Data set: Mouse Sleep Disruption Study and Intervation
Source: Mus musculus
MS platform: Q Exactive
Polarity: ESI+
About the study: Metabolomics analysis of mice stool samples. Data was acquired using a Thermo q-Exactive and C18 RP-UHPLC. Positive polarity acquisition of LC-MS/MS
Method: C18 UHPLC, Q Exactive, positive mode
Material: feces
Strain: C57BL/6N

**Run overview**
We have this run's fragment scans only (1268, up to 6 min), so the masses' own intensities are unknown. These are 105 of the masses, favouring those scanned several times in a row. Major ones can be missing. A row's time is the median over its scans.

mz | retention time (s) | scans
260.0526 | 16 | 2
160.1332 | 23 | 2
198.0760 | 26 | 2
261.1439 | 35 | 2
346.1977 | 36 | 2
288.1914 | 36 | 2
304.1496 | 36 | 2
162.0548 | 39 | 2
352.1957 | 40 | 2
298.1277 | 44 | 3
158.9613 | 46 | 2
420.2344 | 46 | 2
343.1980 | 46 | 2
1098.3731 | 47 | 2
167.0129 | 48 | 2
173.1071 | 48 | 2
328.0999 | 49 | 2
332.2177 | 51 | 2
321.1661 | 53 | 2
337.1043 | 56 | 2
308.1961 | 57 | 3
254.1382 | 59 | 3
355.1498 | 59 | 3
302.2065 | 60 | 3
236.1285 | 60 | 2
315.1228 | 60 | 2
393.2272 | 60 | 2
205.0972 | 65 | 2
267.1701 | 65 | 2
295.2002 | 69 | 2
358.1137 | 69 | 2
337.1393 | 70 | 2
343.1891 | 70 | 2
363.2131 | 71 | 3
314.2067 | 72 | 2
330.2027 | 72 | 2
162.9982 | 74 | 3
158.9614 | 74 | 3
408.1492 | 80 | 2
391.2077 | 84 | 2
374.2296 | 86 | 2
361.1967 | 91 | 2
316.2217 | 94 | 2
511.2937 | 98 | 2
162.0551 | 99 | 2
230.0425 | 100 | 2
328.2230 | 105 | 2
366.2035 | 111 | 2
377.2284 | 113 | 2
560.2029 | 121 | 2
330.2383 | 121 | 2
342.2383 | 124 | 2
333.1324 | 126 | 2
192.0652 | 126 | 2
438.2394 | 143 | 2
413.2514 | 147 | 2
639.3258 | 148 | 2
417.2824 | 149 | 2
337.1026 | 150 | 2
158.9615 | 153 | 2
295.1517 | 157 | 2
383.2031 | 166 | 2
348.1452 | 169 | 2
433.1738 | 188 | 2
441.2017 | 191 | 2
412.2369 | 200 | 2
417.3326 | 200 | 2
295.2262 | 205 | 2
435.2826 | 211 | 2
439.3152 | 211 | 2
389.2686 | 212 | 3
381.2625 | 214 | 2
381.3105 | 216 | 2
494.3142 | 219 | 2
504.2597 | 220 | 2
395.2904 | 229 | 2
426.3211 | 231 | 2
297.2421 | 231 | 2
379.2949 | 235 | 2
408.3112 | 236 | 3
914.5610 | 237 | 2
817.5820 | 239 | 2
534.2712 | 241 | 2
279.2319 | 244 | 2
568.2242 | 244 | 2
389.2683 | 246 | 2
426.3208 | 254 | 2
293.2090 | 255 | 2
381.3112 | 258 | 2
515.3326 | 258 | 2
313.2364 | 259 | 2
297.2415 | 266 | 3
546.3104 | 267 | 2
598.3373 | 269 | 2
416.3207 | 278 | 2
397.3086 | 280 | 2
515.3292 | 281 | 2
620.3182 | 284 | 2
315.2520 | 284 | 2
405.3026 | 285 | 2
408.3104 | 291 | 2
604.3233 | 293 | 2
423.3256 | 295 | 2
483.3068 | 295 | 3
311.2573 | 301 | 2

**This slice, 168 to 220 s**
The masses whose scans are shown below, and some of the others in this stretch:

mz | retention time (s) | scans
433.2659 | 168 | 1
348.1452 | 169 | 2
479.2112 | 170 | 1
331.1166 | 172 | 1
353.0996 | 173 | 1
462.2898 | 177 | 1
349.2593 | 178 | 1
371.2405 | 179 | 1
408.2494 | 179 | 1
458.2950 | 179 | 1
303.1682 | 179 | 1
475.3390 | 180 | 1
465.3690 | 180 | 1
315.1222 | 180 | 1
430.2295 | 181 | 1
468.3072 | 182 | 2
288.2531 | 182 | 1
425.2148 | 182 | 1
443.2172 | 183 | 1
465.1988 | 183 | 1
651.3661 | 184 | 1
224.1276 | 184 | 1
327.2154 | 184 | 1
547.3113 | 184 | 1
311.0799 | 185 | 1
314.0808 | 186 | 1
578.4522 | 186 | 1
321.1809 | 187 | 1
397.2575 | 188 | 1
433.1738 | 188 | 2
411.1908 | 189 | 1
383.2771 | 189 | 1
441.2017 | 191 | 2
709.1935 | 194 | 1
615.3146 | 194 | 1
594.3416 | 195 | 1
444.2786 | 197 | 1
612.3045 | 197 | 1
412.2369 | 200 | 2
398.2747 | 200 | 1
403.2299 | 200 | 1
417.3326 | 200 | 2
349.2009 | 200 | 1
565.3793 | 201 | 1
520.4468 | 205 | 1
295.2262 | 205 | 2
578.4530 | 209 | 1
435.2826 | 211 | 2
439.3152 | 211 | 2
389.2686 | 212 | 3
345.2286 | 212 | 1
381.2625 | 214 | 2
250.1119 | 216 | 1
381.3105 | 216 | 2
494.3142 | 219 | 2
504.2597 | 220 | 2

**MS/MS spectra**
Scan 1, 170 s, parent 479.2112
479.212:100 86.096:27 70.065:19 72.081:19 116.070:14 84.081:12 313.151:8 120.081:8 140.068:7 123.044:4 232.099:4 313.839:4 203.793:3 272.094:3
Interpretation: Fragments with one fitting formula: 120.081 C8H10N+, 116.070 C5H10NO2+, 86.096 C5H12N+, 84.081 C5H10N+, 72.081 C4H10N+, 70.065 C4H8N+. Commonly read as 120.081 (phenylalanine immonium), 86.096 (leucine or isoleucine immonium), 84.081 (lysine or pipecolate immonium), though other structures fit.

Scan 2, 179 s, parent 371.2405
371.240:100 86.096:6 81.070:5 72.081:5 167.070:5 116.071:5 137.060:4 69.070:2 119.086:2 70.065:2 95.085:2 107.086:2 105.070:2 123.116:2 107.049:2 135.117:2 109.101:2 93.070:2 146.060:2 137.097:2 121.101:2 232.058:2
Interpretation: Fragments with one fitting formula: 137.097 C9H13O+, 135.117 C10H15+, 123.116 C9H15+, 121.101 C9H13+, 119.086 C9H11+, 116.071 C5H10NO2+, 109.101 C8H13+, 107.086 C8H11+, 105.070 C8H9+, 95.085 C7H11+, 93.070 C7H9+, 86.096 C5H12N+, 81.070 C6H9+, 72.081 C4H10N+, 70.065 C4H8N+, 69.070 C5H9+. Commonly read as 86.096 (leucine or isoleucine immonium), 70.065 (proline immonium), though other structures fit.

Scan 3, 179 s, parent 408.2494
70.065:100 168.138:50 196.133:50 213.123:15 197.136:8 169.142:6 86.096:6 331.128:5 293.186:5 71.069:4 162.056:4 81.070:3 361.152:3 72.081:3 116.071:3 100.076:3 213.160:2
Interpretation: Likely formula C21H33N3O5 ([M+H]+, ion C21H34N3O5+). Estimated probability 0.97.
Peaks:
  293.186 C16H25N2O3+
  213.123 C10H17N2O3+
  196.133 C11H18NO2+
  168.138 C10H18NO+
  86.096 C5H12N+
  70.065 C4H8N+
Structure candidates for C21H33N3O5 [M+H]+, most likely first:
  CC(C)CCC(=O)N1CCCC1C(=O)N1CCCC1C(=O)N1CCCC1C(=O)O (in silico) (20%)
  something else (80%)

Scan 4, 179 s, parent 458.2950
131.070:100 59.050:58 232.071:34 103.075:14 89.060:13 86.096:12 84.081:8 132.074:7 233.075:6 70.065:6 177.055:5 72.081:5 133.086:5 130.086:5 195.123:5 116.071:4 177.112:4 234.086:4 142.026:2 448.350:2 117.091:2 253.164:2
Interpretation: Tentative composition C20H44NO10+. Estimated probability 0.54.
Peaks:
  195.123 C8H19O5+
  177.112 C8H17O4+
  177.055 C10H9O3+
  133.086 C6H13O3+
  131.070 C6H11O3+
  103.075 C5H11O2+
  89.060 C4H9O2+
  59.050 C3H7O+

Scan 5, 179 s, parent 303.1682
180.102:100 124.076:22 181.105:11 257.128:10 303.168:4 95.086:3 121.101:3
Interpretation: Tentative composition C17H23N2O3+. Estimated probability 0.53.
Peaks:
  303.168 C17H23N2O3+ precursor
  257.128 C15H17N2O2+ (loss of C2H6O)
  180.102 C10H14NO2+
  124.076 C7H10NO+

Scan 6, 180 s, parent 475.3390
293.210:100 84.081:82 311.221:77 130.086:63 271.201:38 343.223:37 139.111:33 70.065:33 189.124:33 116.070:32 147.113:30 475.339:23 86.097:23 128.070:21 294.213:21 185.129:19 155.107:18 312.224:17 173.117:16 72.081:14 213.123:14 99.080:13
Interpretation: Tentative composition C24H47N2O7+. Estimated probability 0.59.
Peaks:
  475.339 C24H47N2O7+ precursor
  343.223 C17H31N2O5+
  311.221 C18H31O4+
  271.201 C14H27N2O3+
  213.123 C10H17N2O3+
  189.124 C8H17N2O3+
  185.129 C9H17N2O2+
  173.117 C9H17O3+
  155.107 C9H15O2+
  147.113 C6H15N2O2+
  139.111 C9H15O+
  130.086 C6H12NO2+
  128.070 C6H10NO2+
  116.070 C5H10NO2+
  99.080 C6H11O+
  86.097 C5H12N+
  84.081 C5H10N+
  72.081 C4H10N+
  70.065 C4H8N+

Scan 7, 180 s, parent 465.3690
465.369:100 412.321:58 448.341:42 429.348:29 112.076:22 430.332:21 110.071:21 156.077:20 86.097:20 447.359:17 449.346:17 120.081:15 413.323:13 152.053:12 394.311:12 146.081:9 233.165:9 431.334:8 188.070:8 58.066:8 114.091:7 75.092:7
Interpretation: Composition C27H49N2O4+; not identified further. Estimated probability 0.94. Likely class: Steroids and steroid derivatives.
Peaks:
  465.369 C27H49N2O4+ precursor
  448.341 C27H46NO4+ (loss of NH3)
  447.359 C27H47N2O3+ (loss of H2O)
  430.332 C27H44NO3+ (loss of H2O + NH3)
  429.348 C27H45N2O2+ (loss of 2 H2O)
  412.321 C27H42NO2+ (loss of 2 H2O + NH3)
  394.311 C27H40NO+
  233.165 C14H21N2O+
  188.070 C11H10NO2+
  146.081 C6H12NO3+
  120.081 C8H10N+
  114.091 C6H12NO+
  112.076 C6H10NO+
  86.097 C5H12N+
  75.092 C3H11N2+
  58.066 C3H8N+

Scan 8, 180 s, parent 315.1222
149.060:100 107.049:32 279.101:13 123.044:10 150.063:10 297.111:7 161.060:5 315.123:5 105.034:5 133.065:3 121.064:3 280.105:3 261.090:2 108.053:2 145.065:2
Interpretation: Likely formula C18H18O5 ([M+H]+, ion C18H19O5+). Estimated probability 0.99. Likely class: Furanoid lignans.
Peaks:
  315.123 C18H19O5+ precursor
  297.111 C18H17O4+ (loss of H2O)
  279.101 C18H15O3+ (loss of 2 H2O)
  161.060 C10H9O2+
  149.060 C9H9O2+
  123.044 C7H7O2+
  107.049 C7H7O+
  105.034 C7H5O+
Structure candidates for C18H18O5 [M+H]+, most likely first:
  4-Hydroxyenterolactone, O=C1OCC(Cc2cccc(O)c2)C1Cc1ccc(O)c(O)c1 (23%)
  4'-Hydroxyenterolactone, O=C1OCC(Cc2ccc(O)c(O)c2)C1Cc1cccc(O)c1 (20%)
  5-Hydroxyenterolactone, O=C1OCC(Cc2cccc(O)c2)C1Cc1cc(O)cc(O)c1 (6%)
  2'-Hydroxyenterolactone, O=C1OCC(Cc2cccc(O)c2O)C1Cc1cccc(O)c1 (5%)
  something else (46%)

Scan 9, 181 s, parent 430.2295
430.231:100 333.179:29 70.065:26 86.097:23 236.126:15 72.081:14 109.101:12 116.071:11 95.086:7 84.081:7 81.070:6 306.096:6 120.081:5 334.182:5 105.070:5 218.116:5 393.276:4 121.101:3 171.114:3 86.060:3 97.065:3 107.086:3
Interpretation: Appears at about the same time as scan 3, and the two masses fit one molecule, C21H33N3O5, as [M+H]+ there and [M+Na]+ here. The ion is then C21H33N3NaO5+.
Peaks:
  430.231 C21H33N3NaO5+ precursor
  333.179 C16H26N2NaO4+ (loss of C5H7NO)
  236.126 C11H19NNaO3+
  218.116 C11H17NNaO2+
  121.101 C9H13+
  120.081 C8H10N+
  116.071 C5H10NO2+
  109.101 C8H13+
  107.086 C8H11+
  105.070 C8H9+
  97.065 C6H9O+
  95.086 C7H11+
  86.097 C5H12N+
  86.060 C4H8NO+
  84.081 C5H10N+
  81.070 C6H9+
  72.081 C4H10N+
  70.065 C4H8N+

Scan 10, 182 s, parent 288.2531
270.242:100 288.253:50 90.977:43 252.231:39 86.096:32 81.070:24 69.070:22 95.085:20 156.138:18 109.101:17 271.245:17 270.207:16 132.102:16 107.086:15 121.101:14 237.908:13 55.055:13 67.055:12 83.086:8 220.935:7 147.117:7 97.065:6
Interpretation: Likely formula C16H33NO3 ([M+H]+, ion C16H34NO3+). Estimated probability 0.90.
Peaks:
  288.253 C16H34NO3+ precursor
  270.242 C16H32NO2+ (loss of H2O)
  252.231 C16H30NO+ (loss of 2 H2O)
  156.138 C9H18NO+
  147.117 C11H15+
  132.102 C6H14NO2+
  121.101 C9H13+
  109.101 C8H13+
  107.086 C8H11+
  97.065 C6H9O+
  95.085 C7H11+
  86.096 C5H12N+
  83.086 C6H11+
  81.070 C6H9+
  69.070 C5H9+
  67.055 C5H7+
  55.055 C4H7+

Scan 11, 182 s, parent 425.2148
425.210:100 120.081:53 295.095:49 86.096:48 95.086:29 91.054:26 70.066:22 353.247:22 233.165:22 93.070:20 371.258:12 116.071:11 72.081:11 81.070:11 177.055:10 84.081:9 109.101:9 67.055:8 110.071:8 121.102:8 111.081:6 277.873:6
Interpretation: Fragments with one fitting formula: 121.102 C9H13+, 120.081 C8H10N+, 116.071 C5H10NO2+, 111.081 C7H11O+, 109.101 C8H13+, 95.086 C7H11+, 93.070 C7H9+, 91.054 C7H7+, 86.096 C5H12N+, 84.081 C5H10N+, 81.070 C6H9+, 72.081 C4H10N+, 70.066 C4H8N+, 67.055 C5H7+. Commonly read as 120.081 (phenylalanine immonium), 91.054 (benzyl or tropylium), 86.096 (leucine or isoleucine immonium), though other structures fit.

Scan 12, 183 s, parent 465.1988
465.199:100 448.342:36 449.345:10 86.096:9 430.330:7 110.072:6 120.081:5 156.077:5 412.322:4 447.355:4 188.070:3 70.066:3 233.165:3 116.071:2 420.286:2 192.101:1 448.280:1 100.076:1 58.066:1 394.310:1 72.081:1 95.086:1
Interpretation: Composition C24H30N2NaO6+; not identified further. Another ion of the same compound would help confirm this.

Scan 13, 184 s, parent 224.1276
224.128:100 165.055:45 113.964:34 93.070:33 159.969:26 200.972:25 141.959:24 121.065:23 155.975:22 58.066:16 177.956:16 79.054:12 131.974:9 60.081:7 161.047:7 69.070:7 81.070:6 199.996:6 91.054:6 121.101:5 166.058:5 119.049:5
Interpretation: Tentative composition C12H18NO3+.

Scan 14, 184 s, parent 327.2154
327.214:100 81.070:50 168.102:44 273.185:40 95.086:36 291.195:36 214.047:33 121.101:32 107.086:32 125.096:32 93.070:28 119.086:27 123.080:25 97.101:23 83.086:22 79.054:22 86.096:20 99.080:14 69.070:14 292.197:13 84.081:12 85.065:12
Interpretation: Precursor loses 2 H2O to 291.195, 3 H2O to 273.185. Fragments with one fitting formula: 121.101 C9H13+, 119.086 C9H11+, 107.086 C8H11+, 97.101 C7H13+, 95.086 C7H11+, 93.070 C7H9+, 86.096 C5H12N+, 84.081 C5H10N+, 83.086 C6H11+, 81.070 C6H9+, 79.054 C6H7+, 69.070 C5H9+. Commonly read as 86.096 (leucine or isoleucine immonium), 84.081 (lysine or pipecolate immonium), though other structures fit.

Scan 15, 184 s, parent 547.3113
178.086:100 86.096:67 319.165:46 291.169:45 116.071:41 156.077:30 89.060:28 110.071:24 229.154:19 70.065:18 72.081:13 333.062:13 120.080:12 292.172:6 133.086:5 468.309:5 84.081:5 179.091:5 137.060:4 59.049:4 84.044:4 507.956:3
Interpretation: Likely formula C28H42N4O7 ([M+H]+, ion C28H43N4O7+). Estimated probability 0.90.
Peaks:
  319.165 C17H23N2O4+
  291.169 C16H23N2O3+
  229.154 C11H21N2O3+
  178.086 C10H12NO2+
  156.077 C6H10N3O2+
  120.080 C8H10N+
  116.071 C5H10NO2+
  110.071 C5H8N3+
  86.096 C5H12N+
  84.081 C5H10N+
  72.081 C4H10N+
  70.065 C4H8N+

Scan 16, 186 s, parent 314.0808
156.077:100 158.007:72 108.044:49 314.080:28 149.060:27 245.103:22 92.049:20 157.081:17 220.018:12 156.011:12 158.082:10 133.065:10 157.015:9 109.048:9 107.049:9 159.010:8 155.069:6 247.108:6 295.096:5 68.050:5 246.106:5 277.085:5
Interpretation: Tentative formulas, best first: C12H16N3O5S+, score 0.13. Fragments with one fitting formula: 158.082 C7H12NO3+, 92.049 C6H6N+, 68.050 C4H6N+.

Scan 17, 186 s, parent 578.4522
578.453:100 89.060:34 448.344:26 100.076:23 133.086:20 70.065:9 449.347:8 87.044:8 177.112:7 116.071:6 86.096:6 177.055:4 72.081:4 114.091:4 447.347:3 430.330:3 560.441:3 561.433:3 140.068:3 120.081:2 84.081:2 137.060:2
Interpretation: [M+H]+ of C33H59N3O5; a weak lead is CC(=O)NCCCCNCCCNC(=O)CCC(C)C1CCC2C3C(O)C(O)C4CC(O)CCC4(C)C3CCC12C or something close to it. Estimated probability 0.52. Likely class: Steroids and steroid derivatives.
Peaks:
  578.453 C33H60N3O5+ precursor
  560.441 C33H58N3O4+ (loss of H2O)
  448.344 C27H46NO4+
  447.347 C28H47O4+
  430.330 C27H44NO3+
  177.055 C10H9O3+
  137.060 C8H9O2+
  120.081 C8H10N+
  116.071 C5H10NO2+
  114.091 C6H12NO+
  100.076 C5H10NO+
  87.044 C4H7O2+
  86.096 C5H12N+
  84.081 C5H10N+
  72.081 C4H10N+
  70.065 C4H8N+
Structure candidates for C33H59N3O5 [M+H]+, most likely first:
  CC(=O)NCCCCNCCCNC(=O)CCC(C)C1CCC2C3C(O)C(O)C4CC(O)CCC4(C)C3CCC12C (40%)
  N-acetyl-spermidine-CA, CC(=O)NCCCCNCCCNC(=O)CCC(C)C1CCC2C3C(O)CC4CC(O)CCC4(C)C3CC(O)C12C (5%)
  something else (55%)

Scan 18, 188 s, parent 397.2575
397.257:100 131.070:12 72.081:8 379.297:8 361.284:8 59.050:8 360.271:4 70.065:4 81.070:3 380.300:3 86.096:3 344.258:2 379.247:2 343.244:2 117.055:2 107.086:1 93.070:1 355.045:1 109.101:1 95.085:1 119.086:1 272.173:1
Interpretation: Precursor loses H2O to 379.247. Fragments with one fitting formula: 119.086 C9H11+, 117.055 C5H9O3+, 109.101 C8H13+, 107.086 C8H11+, 95.085 C7H11+, 93.070 C7H9+, 86.096 C5H12N+, 81.070 C6H9+, 72.081 C4H10N+, 70.065 C4H8N+, 59.050 C3H7O+. Commonly read as 86.096 (leucine or isoleucine immonium), 70.065 (proline immonium), though other structures fit.

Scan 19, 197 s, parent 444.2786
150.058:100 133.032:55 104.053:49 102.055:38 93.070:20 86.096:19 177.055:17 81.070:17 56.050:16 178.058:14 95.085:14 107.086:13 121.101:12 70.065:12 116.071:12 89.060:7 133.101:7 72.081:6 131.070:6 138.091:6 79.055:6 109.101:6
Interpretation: Level 3: related to FA 18:3 amide of methionine, with +H2O2 (+34.0055 Da). So [M+H]+ of C23H41NO5S. The scaffold is a hypothesis.
Peaks:
  150.058 C5H12NO2S+
  133.101 C10H13+
  133.032 C5H9O2S+
  121.101 C9H13+
  109.101 C8H13+
  107.086 C8H11+
  104.053 C4H10NS+
  102.055 C4H8NO2+
  95.085 C7H11+
  93.070 C7H9+
  86.096 C5H12N+
  81.070 C6H9+
  79.055 C6H7+
  72.081 C4H10N+
  56.050 C3H6N+

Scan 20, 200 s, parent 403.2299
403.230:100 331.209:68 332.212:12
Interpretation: Likely formula C18H36O8 ([M+Na]+, ion C18H36NaO8+). Estimated probability 0.96.
Peaks:
  403.230 C18H36NaO8+ precursor
  331.209 C15H32NaO6+ (loss of C3H4O2)
Structure candidates for C18H36O8 [M+Na]+, most likely first:
  CCC(C)COCCOCCOCCOCCOCCOCCC(=O)O (24%)
  CC(O)COC(C)COC(C)COC(C)COC(C)COCCC(=O)O (23%)
  CCCCCOCCOCCOCCOCCOCCOCCC(=O)O (4%)
  something else (49%)

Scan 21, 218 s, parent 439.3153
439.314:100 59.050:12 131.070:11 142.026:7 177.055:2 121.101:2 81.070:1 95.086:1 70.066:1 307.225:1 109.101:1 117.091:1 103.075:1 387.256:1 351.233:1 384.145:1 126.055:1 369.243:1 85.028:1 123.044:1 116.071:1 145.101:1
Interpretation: Tentative composition C24H43N2O5+. Another ion of the same compound would help confirm this. Estimated probability 0.57.
Peaks:
  439.314 C24H43N2O5+ precursor
  177.055 C10H9O3+
  145.101 C11H13+
  142.026 C6H6O4+•
  131.070 C6H11O3+
  126.055 C6H8NO2+
  123.044 C7H7O2+
  121.101 C9H13+
  117.091 C6H13O2+
  116.071 C5H10NO2+
  109.101 C8H13+
  103.075 C5H11O2+
  95.086 C7H11+
  85.028 C4H5O2+
  81.070 C6H9+
  70.066 C4H8N+
  59.050 C3H7O+

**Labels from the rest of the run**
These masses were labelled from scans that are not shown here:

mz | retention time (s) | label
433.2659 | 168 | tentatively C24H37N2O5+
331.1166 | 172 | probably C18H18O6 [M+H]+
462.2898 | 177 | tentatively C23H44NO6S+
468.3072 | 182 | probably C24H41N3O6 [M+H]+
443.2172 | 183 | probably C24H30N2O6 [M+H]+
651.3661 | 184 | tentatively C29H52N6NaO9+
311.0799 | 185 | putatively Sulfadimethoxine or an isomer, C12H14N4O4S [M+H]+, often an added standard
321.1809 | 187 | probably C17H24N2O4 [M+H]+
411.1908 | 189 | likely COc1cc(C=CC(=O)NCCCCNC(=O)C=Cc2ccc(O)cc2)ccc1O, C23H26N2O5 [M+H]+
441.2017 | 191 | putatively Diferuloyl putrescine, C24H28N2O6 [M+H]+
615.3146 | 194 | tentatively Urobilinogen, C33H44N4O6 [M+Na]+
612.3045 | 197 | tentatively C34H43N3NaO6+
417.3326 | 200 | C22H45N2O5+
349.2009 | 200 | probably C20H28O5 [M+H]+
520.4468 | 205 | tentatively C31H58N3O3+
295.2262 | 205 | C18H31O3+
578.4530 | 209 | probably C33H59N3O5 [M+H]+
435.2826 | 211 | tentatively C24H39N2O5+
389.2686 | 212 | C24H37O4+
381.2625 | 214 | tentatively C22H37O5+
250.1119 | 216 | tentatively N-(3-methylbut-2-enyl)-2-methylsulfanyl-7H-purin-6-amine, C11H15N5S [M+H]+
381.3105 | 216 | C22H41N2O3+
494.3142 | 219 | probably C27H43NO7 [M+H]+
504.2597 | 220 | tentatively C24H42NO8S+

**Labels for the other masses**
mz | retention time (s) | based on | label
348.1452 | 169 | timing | probably [M+NH4]+ of the molecule that gives 331.1166 (C18H18O6)
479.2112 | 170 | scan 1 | unassigned
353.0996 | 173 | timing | probably [M+Na]+ of the molecule that gives 331.1166 (C18H18O6)
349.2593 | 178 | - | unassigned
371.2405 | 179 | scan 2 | unassigned
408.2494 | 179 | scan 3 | probably C21H33N3O5 [M+H]+
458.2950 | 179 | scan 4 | tentatively C20H44NO10+
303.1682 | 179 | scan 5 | tentatively C17H23N2O3+
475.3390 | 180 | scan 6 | tentatively C24H47N2O7+
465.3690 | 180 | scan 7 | C27H49N2O4+
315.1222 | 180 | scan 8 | probably C18H18O5 [M+H]+
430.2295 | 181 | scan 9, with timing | probably [M+Na]+ of the molecule that gives 408.2494 (C21H33N3O5)
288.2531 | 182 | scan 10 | probably C16H33NO3 [M+H]+
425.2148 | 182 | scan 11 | unassigned
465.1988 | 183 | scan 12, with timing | probably [M+Na]+ of the molecule that gives 443.2172 (C24H30N2O6)
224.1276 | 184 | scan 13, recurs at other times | tentatively C12H18NO3+ (perhaps background, or a peak's tail)
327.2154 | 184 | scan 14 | unassigned
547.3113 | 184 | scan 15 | probably C28H42N4O7 [M+H]+
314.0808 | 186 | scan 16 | unassigned
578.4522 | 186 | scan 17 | tentatively CC(=O)NCCCCNCCCNC(=O)CCC(C)C1CCC2C3C(O)C(O)C4CC(O)CCC4(C)C3CCC12C or an isomer, C33H59N3O5 [M+H]+
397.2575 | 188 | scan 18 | unassigned
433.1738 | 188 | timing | probably [M+Na]+ of the molecule that gives 411.1908 (C23H26N2O5)
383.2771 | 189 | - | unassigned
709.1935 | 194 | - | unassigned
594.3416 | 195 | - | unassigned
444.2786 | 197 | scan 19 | probably C23H41NO5S [M+H]+
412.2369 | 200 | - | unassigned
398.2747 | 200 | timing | probably [M+NH4]+ of the molecule that gives 403.2299 (C18H36O8)
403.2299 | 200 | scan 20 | probably C18H36O8 [M+Na]+
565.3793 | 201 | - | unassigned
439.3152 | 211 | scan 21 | tentatively C24H43N2O5+
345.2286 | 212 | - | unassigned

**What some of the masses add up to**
- At 172 s, 3 masses probably come from one molecule, C18H18O6: 331.1166 [M+H]+, 353.0996 [M+Na]+ and 348.1452 [M+NH4]+.
- At 179 s, 2 masses probably come from one molecule, C21H33N3O5: 408.2494 [M+H]+ and 430.2295 [M+Na]+.
- At 183 s, 2 masses probably come from one molecule, C24H30N2O6: 443.2172 [M+H]+ and 465.1988 [M+Na]+.
- At 189 s, 2 masses probably come from one molecule, likely COc1cc(C=CC(=O)NCCCCNC(=O)C=Cc2ccc(O)cc2)ccc1O (C23H26N2O5): 411.1908 [M+H]+ and 433.1738 [M+Na]+.
- At 200 s, 2 masses probably come from one molecule, C18H36O8: 403.2299 [M+Na]+ and 398.2747 [M+NH4]+.